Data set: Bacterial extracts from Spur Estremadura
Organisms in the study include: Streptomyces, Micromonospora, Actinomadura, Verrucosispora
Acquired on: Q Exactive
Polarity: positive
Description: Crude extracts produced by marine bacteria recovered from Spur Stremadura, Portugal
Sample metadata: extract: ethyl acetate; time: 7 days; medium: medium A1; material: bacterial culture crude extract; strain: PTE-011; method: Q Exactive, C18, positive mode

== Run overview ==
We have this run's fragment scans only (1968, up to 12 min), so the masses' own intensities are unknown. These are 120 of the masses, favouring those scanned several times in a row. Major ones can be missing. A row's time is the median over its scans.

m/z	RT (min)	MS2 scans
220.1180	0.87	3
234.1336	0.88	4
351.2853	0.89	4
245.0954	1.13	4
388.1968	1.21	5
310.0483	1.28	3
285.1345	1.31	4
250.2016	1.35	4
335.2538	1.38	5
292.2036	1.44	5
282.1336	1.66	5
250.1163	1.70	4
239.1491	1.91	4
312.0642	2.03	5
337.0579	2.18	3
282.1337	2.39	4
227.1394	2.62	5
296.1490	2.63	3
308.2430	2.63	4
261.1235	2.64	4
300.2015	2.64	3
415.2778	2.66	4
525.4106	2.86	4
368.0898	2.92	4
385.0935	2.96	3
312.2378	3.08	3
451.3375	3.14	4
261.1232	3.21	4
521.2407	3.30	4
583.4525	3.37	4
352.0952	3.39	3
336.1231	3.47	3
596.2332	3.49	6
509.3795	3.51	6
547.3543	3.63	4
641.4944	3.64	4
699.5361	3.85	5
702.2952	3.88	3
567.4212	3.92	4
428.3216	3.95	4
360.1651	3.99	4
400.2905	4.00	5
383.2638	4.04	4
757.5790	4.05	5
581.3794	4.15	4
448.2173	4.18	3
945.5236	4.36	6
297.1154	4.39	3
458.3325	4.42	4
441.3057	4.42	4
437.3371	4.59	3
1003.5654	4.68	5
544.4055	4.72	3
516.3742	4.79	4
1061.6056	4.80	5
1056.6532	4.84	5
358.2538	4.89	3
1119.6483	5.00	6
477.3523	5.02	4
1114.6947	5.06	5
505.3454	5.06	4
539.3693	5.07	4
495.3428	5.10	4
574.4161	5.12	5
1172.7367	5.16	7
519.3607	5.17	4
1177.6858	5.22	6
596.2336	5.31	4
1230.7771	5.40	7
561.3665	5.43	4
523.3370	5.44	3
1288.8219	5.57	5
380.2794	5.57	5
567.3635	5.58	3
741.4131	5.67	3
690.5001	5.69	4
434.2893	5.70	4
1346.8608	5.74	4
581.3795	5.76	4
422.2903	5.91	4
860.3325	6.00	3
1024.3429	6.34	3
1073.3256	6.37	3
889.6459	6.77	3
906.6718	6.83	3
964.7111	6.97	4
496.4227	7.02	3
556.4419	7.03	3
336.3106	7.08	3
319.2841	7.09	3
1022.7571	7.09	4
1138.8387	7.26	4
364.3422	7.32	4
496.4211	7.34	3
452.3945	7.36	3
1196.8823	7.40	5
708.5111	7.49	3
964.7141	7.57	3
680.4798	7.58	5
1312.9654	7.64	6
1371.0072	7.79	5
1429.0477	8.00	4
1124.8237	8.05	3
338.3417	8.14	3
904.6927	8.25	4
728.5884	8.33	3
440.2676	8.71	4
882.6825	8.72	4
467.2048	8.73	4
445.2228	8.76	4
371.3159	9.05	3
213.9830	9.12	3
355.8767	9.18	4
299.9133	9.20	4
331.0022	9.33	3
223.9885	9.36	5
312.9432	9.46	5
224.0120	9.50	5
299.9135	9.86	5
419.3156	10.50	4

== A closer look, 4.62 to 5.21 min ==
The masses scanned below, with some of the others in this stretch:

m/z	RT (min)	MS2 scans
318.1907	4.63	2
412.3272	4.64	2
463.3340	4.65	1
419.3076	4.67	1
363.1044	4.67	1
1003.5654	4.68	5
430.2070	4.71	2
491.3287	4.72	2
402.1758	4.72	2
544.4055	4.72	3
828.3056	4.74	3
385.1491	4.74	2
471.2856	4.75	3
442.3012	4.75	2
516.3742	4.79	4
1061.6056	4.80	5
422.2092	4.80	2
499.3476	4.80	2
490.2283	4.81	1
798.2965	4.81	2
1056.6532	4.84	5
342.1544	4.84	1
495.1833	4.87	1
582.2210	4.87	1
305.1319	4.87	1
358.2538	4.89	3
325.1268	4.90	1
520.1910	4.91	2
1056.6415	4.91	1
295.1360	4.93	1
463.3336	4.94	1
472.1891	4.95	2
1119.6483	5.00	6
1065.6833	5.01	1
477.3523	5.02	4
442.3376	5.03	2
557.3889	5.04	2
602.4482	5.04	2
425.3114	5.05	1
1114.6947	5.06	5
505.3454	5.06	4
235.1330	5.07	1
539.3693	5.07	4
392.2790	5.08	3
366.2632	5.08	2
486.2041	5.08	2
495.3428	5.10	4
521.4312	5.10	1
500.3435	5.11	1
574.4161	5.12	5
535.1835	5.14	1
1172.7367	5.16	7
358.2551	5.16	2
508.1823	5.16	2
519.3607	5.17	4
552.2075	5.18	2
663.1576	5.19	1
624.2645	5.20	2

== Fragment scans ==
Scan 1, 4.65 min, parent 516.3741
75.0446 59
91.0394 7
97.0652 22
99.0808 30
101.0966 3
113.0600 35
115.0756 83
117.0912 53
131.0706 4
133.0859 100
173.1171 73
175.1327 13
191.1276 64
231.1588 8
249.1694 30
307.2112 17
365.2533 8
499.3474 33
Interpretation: C24H54NO10+; most likely C24H50O10 as [M+NH4]+. No structure assigned. Estimated probability 0.96.
Peak formulas, by exact mass: 75.0446 C3H7O2+ | 91.0394 C3H7O3+ | 97.0652 C6H9O+ | 99.0808 C6H11O+ | 113.0600 C6H9O2+ | 115.0756 C6H11O2+ | 117.0912 C6H13O2+ | 133.0859 C6H13O3+ | 173.1171 C9H17O3+ | 175.1327 C9H19O3+ | 191.1276 C9H19O4+ | 231.1588 C12H23O4+ | 249.1694 C12H25O5+ | 499.3474 C24H51O10+ (loss of NH3)

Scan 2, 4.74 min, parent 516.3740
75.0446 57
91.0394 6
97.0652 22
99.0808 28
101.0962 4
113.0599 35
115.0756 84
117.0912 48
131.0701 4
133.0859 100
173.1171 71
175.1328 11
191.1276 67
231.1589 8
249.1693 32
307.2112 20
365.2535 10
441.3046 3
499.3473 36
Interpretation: C24H54NO10+; most likely C24H50O10 as [M+NH4]+. No structure assigned. Estimated probability 0.96.
Peak formulas, by exact mass: 75.0446 C3H7O2+ | 91.0394 C3H7O3+ | 97.0652 C6H9O+ | 99.0808 C6H11O+ | 113.0599 C6H9O2+ | 115.0756 C6H11O2+ | 117.0912 C6H13O2+ | 133.0859 C6H13O3+ | 173.1171 C9H17O3+ | 175.1328 C9H19O3+ | 191.1276 C9H19O4+ | 231.1589 C12H23O4+ | 249.1693 C12H25O5+ | 499.3473 C24H51O10+ (loss of NH3)

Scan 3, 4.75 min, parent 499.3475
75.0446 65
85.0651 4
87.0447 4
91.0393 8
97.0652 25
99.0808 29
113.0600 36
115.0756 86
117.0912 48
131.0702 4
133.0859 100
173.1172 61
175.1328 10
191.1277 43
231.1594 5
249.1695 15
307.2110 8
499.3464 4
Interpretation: Appears at about the same time as scan 1, and the two masses fit one molecule, C24H50O10, as [M+NH4]+ there and [M+H]+ here. The ion is then C24H51O10+.
Peak formulas, by exact mass: 75.0446 C3H7O2+ | 91.0393 C3H7O3+ | 97.0652 C6H9O+ | 99.0808 C6H11O+ | 113.0600 C6H9O2+ | 115.0756 C6H11O2+ | 117.0912 C6H13O2+ | 131.0702 C6H11O3+ | 133.0859 C6H13O3+ | 173.1172 C9H17O3+ | 175.1328 C9H19O3+ | 191.1277 C9H19O4+ | 231.1594 C12H23O4+ | 249.1695 C12H25O5+ | 307.2110 C15H31O6+ | 499.3464 C24H51O10+ precursor

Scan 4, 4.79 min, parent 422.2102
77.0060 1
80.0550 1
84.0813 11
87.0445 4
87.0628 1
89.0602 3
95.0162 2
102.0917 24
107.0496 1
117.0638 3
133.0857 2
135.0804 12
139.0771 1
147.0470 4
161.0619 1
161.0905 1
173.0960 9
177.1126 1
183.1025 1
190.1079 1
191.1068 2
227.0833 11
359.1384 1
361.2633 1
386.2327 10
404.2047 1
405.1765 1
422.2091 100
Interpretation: C23H33ClNO4+; most likely C23H32ClNO4 as [M+H]+. No structure assigned. Estimated probability 0.95.
Peak formulas, by exact mass: 84.0813 C5H10N+ | 87.0445 C4H7O2+ | 102.0917 C5H12NO+ | 107.0496 C7H7O+ | 135.0804 C9H11O+ | 173.0960 C12H13O+ | 190.1079 C8H16NO4+ | 191.1068 C12H15O2+ | 227.0833 C12H16ClO2+ | 386.2327 C23H32NO4+ (loss of HCl) | 422.2091 C23H33ClNO4+ precursor
Chance of each structure for C23H32ClNO4 [M+H]+: 12% CN(C)CC(O)COc1ccc(C(C)(C)c2ccc(OCC(O)CCl)cc2)cc1 (in silico) | 7% CCNCC(O)COc1ccc(C(C)(C)c2ccc(OCC(O)CCl)cc2)cc1 (in silico) | 81% something else

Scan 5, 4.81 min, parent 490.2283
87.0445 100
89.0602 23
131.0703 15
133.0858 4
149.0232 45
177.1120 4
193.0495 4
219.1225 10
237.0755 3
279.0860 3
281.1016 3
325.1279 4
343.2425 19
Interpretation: C22H36NO11+; most likely C22H32O11 as [M+NH4]+. No structure assigned. Estimated probability 0.97.
Peak formulas, by exact mass: 87.0445 C4H7O2+ | 89.0602 C4H9O2+ | 131.0703 C6H11O3+ | 133.0858 C6H13O3+ | 149.0232 C8H5O3+ | 193.0495 C10H9O4+ | 219.1225 C10H19O5+

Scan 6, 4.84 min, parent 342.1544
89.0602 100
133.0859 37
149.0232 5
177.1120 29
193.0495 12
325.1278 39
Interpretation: C16H24NO7+; most likely C16H20O7 as [M+NH4]+. No structure assigned. Estimated probability 0.97.
Peak formulas, by exact mass: 89.0602 C4H9O2+ | 133.0859 C6H13O3+ | 149.0232 C8H5O3+ | 177.1120 C8H17O4+ | 193.0495 C10H9O4+ | 325.1278 C16H21O7+ (loss of NH3)
Chance of each structure for C16H20O7 [M+NH4]+: 25% O=C1OCCOCCOCCOCCOC(=O)c2cccc1c2 | 24% O=C1OCCOCCOCCOCCOC(=O)c2ccccc21 | 51% something else

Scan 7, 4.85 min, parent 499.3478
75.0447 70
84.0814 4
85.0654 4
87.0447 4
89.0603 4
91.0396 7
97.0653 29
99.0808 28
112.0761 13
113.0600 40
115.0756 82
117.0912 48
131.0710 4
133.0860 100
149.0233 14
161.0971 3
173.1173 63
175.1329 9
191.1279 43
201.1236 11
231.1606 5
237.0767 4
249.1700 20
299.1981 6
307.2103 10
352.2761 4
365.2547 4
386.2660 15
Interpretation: Comes out with scan 1, and the two masses fit one molecule, C24H50O10, as [M+NH4]+ there and [M+H]+ here. The ion is then C24H51O10+.
Peak formulas, by exact mass: 75.0447 C3H7O2+ | 85.0654 C5H9O+ | 87.0447 C4H7O2+ | 89.0603 C4H9O2+ | 91.0396 C3H7O3+ | 97.0653 C6H9O+ | 99.0808 C6H11O+ | 113.0600 C6H9O2+ | 115.0756 C6H11O2+ | 117.0912 C6H13O2+ | 131.0710 C6H11O3+ | 133.0860 C6H13O3+ | 149.0233 C8H5O3+ | 173.1173 C9H17O3+ | 175.1329 C9H19O3+ | 191.1279 C9H19O4+ | 231.1606 C12H23O4+ | 249.1700 C12H25O5+ | 365.2547 C18H37O7+

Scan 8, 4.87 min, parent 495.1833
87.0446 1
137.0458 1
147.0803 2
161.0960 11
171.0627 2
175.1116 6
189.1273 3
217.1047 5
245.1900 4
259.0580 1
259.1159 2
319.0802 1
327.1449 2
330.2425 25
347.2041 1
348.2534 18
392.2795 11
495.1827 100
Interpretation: Comes out with scan 5, and the two masses fit one molecule, C22H32O11, as [M+NH4]+ there and [M+Na]+ here. That would make the ion C22H32NaO11+.

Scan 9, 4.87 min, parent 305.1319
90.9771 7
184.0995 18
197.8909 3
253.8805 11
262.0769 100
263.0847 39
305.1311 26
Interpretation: C16H21N2O2S+; most likely C16H20N2O2S as [M+H]+. No structure assigned. Estimated probability 0.98.
Peak formulas, by exact mass: 184.0995 C12H12N2+• | 262.0769 C13H14N2O2S+• | 263.0847 C13H15N2O2S+ (loss of C3H6) | 305.1311 C16H21N2O2S+ precursor

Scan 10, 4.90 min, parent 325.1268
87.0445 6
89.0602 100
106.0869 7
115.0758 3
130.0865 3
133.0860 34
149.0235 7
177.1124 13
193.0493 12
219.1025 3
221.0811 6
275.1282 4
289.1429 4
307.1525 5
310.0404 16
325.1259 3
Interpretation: Elutes with scan 6, and together they fit one molecule, C16H20O7, as [M+NH4]+ there and [M+H]+ here. The ion is then C16H21O7+.
Peak formulas, by exact mass: 87.0445 C4H7O2+ | 89.0602 C4H9O2+ | 133.0860 C6H13O3+ | 149.0235 C8H5O3+ | 177.1124 C8H17O4+ | 193.0493 C10H9O4+ | 221.0811 C12H13O4+ | 325.1259 C16H21O7+ precursor

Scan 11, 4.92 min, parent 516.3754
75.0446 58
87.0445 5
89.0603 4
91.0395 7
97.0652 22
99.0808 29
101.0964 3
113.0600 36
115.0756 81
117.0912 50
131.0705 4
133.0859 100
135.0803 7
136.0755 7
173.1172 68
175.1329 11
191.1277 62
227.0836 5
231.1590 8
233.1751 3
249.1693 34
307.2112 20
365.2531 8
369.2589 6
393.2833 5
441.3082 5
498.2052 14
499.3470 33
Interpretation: C24H54NO10+; most likely C24H50O10 as [M+NH4]+. No structure assigned. Estimated probability 0.96.
Peak formulas, by exact mass: 75.0446 C3H7O2+ | 87.0445 C4H7O2+ | 91.0395 C3H7O3+ | 97.0652 C6H9O+ | 99.0808 C6H11O+ | 113.0600 C6H9O2+ | 115.0756 C6H11O2+ | 117.0912 C6H13O2+ | 131.0705 C6H11O3+ | 133.0859 C6H13O3+ | 135.0803 C9H11O+ | 173.1172 C9H17O3+ | 175.1329 C9H19O3+ | 191.1277 C9H19O4+ | 231.1590 C12H23O4+ | 249.1693 C12H25O5+ | 441.3082 C21H45O9+ (loss of C3H9NO) | 499.3470 C24H51O10+ (loss of NH3)

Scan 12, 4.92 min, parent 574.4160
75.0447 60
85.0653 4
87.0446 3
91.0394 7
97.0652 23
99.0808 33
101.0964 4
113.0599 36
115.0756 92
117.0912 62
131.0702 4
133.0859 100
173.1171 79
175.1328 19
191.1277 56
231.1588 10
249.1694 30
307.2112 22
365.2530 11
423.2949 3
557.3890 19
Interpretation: C27H60NO11+; most likely C27H56O11 as [M+NH4]+. No structure assigned. Estimated probability 0.96.
Peak formulas, by exact mass: 75.0447 C3H7O2+ | 91.0394 C3H7O3+ | 97.0652 C6H9O+ | 99.0808 C6H11O+ | 101.0964 C6H13O+ | 113.0599 C6H9O2+ | 115.0756 C6H11O2+ | 117.0912 C6H13O2+ | 131.0702 C6H11O3+ | 133.0859 C6H13O3+ | 173.1171 C9H17O3+ | 175.1328 C9H19O3+ | 191.1277 C9H19O4+ | 231.1588 C12H23O4+ | 249.1694 C12H25O5+ | 307.2112 C15H31O6+ | 557.3890 C27H57O11+ (loss of NH3)

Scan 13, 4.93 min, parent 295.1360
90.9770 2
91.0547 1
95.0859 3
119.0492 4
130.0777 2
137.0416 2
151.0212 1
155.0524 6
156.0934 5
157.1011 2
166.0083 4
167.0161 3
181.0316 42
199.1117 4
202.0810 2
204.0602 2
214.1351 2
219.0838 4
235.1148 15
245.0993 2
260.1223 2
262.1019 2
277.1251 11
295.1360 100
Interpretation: C16H23O3S+; most likely C16H22O3S as [M+H]+. No structure assigned. Estimated probability 0.79.
Peak formulas, by exact mass: 95.0859 C7H11+ | 119.0492 C8H7O+ | 137.0416 C8H9S+ | 155.0524 C8H11OS+ | 156.0934 C12H12+• | 166.0083 C8H6O2S+• | 167.0161 C8H7O2S+ | 181.0316 C9H9O2S+ | 199.1117 C14H15O+ | 219.0838 C13H15OS+ (loss of C3H8O2) | 235.1148 C14H19OS+ (loss of C2H4O2) | 295.1360 C16H23O3S+ precursor

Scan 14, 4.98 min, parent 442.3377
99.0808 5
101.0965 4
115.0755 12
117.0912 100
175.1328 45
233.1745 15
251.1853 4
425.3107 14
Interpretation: Likely PPG (7), CC(O)COC(C)COC(C)COC(C)COC(C)COC(C)COC(C)CO (C21H44O8, [M+NH4]+). Estimated probability 0.76. Class: Organooxygen compounds.
Peak formulas, by exact mass: 99.0808 C6H11O+ | 101.0965 C6H13O+ | 115.0755 C6H11O2+ | 117.0912 C6H13O2+ | 175.1328 C9H19O3+ | 233.1745 C12H25O4+ | 425.3107 C21H45O8+ (loss of NH3)
Chance of each structure for C21H44O8 [M+NH4]+: 76% PPG (7), CC(O)COC(C)COC(C)COC(C)COC(C)COC(C)COC(C)CO | 4% CC(O)COCC(C)OCC(C)OCC(C)OCC(C)OCC(C)OCC(C)O | 20% something else

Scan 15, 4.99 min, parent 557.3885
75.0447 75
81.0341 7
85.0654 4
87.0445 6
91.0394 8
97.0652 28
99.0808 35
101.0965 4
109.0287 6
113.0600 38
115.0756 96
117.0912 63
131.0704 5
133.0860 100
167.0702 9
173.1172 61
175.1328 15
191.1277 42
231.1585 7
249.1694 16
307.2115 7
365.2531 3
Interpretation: Elutes with scan 12, and the two masses fit one molecule, C27H56O11, as [M+NH4]+ there and [M+H]+ here. That would make the ion C27H57O11+.
Peak formulas, by exact mass: 75.0447 C3H7O2+ | 81.0341 C5H5O+ | 87.0445 C4H7O2+ | 91.0394 C3H7O3+ | 97.0652 C6H9O+ | 99.0808 C6H11O+ | 109.0287 C6H5O2+ | 113.0600 C6H9O2+ | 115.0756 C6H11O2+ | 117.0912 C6H13O2+ | 131.0704 C6H11O3+ | 133.0860 C6H13O3+ | 167.0702 C9H11O3+ | 173.1172 C9H17O3+ | 175.1328 C9H19O3+ | 191.1277 C9H19O4+ | 249.1694 C12H25O5+ | 307.2115 C15H31O6+

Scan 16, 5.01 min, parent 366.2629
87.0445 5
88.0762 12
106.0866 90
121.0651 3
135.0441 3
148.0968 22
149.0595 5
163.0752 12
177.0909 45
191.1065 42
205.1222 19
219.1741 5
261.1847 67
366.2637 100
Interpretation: C21H36NO4+; most likely C21H35NO4 as [M+H]+. No structure assigned. Estimated probability 0.96.
Peak formulas, by exact mass: 87.0445 C4H7O2+ | 88.0762 C4H10NO+ | 106.0866 C4H12NO2+ | 148.0968 C6H14NO3+ | 149.0595 C9H9O2+ | 163.0752 C10H11O2+ | 177.0909 C11H13O2+ | 191.1065 C12H15O2+ | 205.1222 C13H17O2+ | 219.1741 C15H23O+ | 261.1847 C17H25O2+ | 366.2637 C21H36NO4+ precursor

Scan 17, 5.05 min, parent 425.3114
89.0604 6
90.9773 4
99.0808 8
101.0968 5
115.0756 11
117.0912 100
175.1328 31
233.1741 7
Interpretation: Appears at about the same time as scan 14, and the two masses fit one molecule, C21H44O8, as [M+NH4]+ there and [M+H]+ here. Tentatively PPG (7), CC(O)COC(C)COC(C)COC(C)COC(C)COC(C)COC(C)CO (C21H44O8, [M+H]+). Estimated probability 0.68.
Peak formulas, by exact mass: 89.0604 C4H9O2+ | 99.0808 C6H11O+ | 101.0968 C6H13O+ | 115.0756 C6H11O2+ | 117.0912 C6H13O2+ | 175.1328 C9H19O3+
Chance of each structure for C21H44O8 [M+H]+: 68% PPG (7), CC(O)COC(C)COC(C)COC(C)COC(C)COC(C)COC(C)CO | 7% CC(O)COCC(C)OCC(C)OCC(C)OCC(C)OCC(C)OCC(C)O | 6% OCCCOCCCOCCCOCCCOCCCOCCCOCCCO | 19% something else

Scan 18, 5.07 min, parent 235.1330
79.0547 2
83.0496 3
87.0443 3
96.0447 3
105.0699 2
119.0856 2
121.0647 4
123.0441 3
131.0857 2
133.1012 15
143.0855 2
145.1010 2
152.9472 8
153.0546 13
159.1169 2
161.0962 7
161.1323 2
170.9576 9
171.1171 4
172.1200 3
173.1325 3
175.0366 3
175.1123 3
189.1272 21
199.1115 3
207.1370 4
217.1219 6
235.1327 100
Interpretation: The ion is C14H19O3+. Estimated probability 0.99.
Peak formulas, by exact mass: 79.0547 C6H7+ | 83.0496 C5H7O+ | 87.0443 C4H7O2+ | 105.0699 C8H9+ | 119.0856 C9H11+ | 121.0647 C8H9O+ | 123.0441 C7H7O2+ | 131.0857 C10H11+ | 133.1012 C10H13+ | 143.0855 C11H11+ (loss of C3H8O3) | 145.1010 C11H13+ (loss of C3H6O3) | 153.0546 C8H9O3+ (loss of C6H10) | 159.1169 C12H15+ (loss of C2H4O3) | 161.0962 C11H13O+ (loss of C3H6O2) | 161.1323 C12H17+ (loss of C2H2O3) | 171.1171 C13H15+ (loss of CH2O2 + H2O) | 173.1325 C13H17+ (loss of CH2O3) | 175.1123 C12H15O+ (loss of C2H4O2) | 189.1272 C13H17O+ (loss of CH2O2) | 199.1115 C14H15O+ (loss of 2 H2O) | 217.1219 C14H17O2+ (loss of H2O) | 235.1327 C14H19O3+ precursor

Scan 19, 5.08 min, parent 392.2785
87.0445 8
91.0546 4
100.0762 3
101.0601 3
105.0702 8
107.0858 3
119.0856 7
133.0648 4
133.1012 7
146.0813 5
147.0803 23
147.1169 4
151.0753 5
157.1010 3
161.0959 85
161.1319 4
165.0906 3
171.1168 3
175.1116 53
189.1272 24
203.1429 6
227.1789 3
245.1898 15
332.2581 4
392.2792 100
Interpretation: Level 4: C23H38NO4+.
Peak formulas, by exact mass: 87.0445 C4H7O2+ | 91.0546 C7H7+ | 105.0702 C8H9+ | 119.0856 C9H11+ | 133.0648 C9H9O+ | 133.1012 C10H13+ | 146.0813 C6H12NO3+ | 147.0803 C10H11O+ | 147.1169 C11H15+ | 151.0753 C9H11O2+ | 161.0959 C11H13O+ | 161.1319 C12H17+ | 175.1116 C12H15O+ | 189.1272 C13H17O+ | 203.1429 C14H19O+ | 245.1898 C17H25O+ | 332.2581 C21H34NO2+ (loss of C2H4O2) | 392.2792 C23H38NO4+ precursor

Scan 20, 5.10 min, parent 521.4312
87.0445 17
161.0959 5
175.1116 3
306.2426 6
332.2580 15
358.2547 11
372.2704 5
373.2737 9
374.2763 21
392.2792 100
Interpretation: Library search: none. Ranked ion formulas (unconfirmed): C31H57N2O4+, score 0.41. Small ions: 87.0445 C4H7O2+.

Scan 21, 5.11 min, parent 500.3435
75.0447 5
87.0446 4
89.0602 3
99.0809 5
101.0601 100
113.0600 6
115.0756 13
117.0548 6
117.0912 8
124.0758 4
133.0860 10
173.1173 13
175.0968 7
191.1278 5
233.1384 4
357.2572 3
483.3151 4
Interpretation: C23H50NO10+; most likely C23H46O10 as [M+NH4]+. No structure assigned. Estimated probability 0.97.
Peak formulas, by exact mass: 75.0447 C3H7O2+ | 99.0809 C6H11O+ | 101.0601 C5H9O2+ | 113.0600 C6H9O2+ | 115.0756 C6H11O2+ | 117.0548 C5H9O3+ | 117.0912 C6H13O2+ | 133.0860 C6H13O3+ | 173.1173 C9H17O3+ | 175.0968 C8H15O4+ | 191.1278 C9H19O4+

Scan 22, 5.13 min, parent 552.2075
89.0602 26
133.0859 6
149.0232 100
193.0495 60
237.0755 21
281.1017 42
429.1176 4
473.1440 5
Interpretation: C26H34NO12+; most likely C26H30O12 as [M+NH4]+. No structure assigned. Estimated probability 0.99.
Peak formulas, by exact mass: 89.0602 C4H9O2+ | 133.0859 C6H13O3+ | 149.0232 C8H5O3+ | 193.0495 C10H9O4+ | 237.0755 C12H13O5+ | 281.1017 C14H17O6+ | 473.1440 C24H25O10+

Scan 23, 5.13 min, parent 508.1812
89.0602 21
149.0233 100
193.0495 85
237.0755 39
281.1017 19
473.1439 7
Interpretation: C24H30NO11+; most likely C24H26O11 as [M+NH4]+. No structure assigned. Estimated probability 1.00. Class: Carboxylic acids and derivatives.
Peak formulas, by exact mass: 89.0602 C4H9O2+ | 149.0233 C8H5O3+ | 193.0495 C10H9O4+ | 237.0755 C12H13O5+ | 281.1017 C14H17O6+ | 473.1439 C24H25O10+ (loss of H2O + NH3)

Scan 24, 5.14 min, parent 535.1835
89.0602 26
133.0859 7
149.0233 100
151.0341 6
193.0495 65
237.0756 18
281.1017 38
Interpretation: The ion is C26H31O12+. Estimated probability 0.99. Class: Carboxylic acids and derivatives.
Peak formulas, by exact mass: 89.0602 C4H9O2+ | 133.0859 C6H13O3+ | 149.0233 C8H5O3+ | 193.0495 C10H9O4+ | 237.0756 C12H13O5+ | 281.1017 C14H17O6+

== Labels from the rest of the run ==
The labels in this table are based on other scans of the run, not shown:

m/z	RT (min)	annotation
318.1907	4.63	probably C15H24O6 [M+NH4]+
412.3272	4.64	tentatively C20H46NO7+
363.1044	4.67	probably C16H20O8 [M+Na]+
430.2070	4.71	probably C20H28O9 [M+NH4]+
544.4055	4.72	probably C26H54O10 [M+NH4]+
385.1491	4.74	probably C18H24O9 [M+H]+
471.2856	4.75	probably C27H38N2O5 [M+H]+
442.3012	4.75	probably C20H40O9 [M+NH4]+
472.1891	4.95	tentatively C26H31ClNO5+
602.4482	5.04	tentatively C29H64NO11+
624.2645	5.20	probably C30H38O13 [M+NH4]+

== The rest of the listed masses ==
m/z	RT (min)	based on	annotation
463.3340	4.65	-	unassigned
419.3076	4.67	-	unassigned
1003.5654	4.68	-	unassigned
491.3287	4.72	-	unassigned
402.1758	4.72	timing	probably [M+NH4]+ of the molecule that gives 385.1491 (C18H24O9)
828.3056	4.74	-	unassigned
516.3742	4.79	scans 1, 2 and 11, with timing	probably [M+NH4]+ of the molecule that gives 499.3476 (C24H50O10)
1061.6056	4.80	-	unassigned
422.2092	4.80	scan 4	probably C23H32ClNO4 [M+H]+
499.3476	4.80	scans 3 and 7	probably C24H50O10 [M+H]+
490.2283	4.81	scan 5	probably C22H32O11 [M+NH4]+
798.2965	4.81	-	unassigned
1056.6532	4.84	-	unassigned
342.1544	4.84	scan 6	probably C16H20O7 [M+NH4]+
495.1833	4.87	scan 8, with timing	probably [M+Na]+ of the molecule that gives 490.2283 (C22H32O11)
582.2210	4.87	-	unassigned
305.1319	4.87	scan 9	probably C16H20N2O2S [M+H]+
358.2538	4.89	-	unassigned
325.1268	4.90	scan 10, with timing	probably [M+H]+ of the molecule that gives 342.1544 (C16H20O7)
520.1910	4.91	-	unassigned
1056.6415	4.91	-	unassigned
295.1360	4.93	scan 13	probably C16H22O3S [M+H]+
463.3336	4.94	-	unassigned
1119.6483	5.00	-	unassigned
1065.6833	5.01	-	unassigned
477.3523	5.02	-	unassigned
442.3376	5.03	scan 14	likely PPG (7), C21H44O8 [M+NH4]+, usually a lab contaminant
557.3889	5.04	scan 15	probably C27H56O11 [M+H]+
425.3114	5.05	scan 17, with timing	probably [M+H]+ of the molecule that gives 442.3376 (likely PPG (7)), usually a lab contaminant
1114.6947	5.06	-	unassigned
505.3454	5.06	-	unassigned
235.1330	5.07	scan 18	C14H19O3+
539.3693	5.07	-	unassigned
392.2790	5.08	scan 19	C23H38NO4+
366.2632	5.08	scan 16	probably C21H35NO4 [M+H]+
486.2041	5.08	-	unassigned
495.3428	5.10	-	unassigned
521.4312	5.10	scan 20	unassigned
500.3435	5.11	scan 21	probably C23H46O10 [M+NH4]+
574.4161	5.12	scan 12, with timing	probably [M+NH4]+ of the molecule that gives 557.3889 (C27H56O11)
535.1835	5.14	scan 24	C26H31O12+
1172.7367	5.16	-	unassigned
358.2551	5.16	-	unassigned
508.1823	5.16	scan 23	probably C24H26O11 [M+NH4]+, in a PEG-type series, so probably a contaminant
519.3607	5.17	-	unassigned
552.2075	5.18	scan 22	probably C26H30O12 [M+NH4]+, in a PEG-type series, so probably a contaminant
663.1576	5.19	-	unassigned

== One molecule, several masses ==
- At 4.74 min, 2 masses probably come from one molecule, C18H24O9: 385.1491 [M+H]+ and 402.1758 [M+NH4]+.
- At 4.80 min, 2 masses probably come from one molecule, C24H50O10: 499.3476 [M+H]+ and 516.3742 [M+NH4]+.
- At 4.81 min, 2 masses probably come from one molecule, C22H32O11: 490.2283 [M+NH4]+ and 495.1833 [M+Na]+.
- At 4.84 min, 2 masses probably come from one molecule, C16H20O7: 342.1544 [M+NH4]+ and 325.1268 [M+H]+.
- At 5.03 min, 2 masses probably come from one molecule, likely PPG (7) (C21H44O8), usually a lab contaminant: 442.3376 [M+NH4]+ and 425.3114 [M+H]+.
- At 5.04 min, 2 masses probably come from one molecule, C27H56O11: 557.3889 [M+H]+ and 574.4161 [M+NH4]+.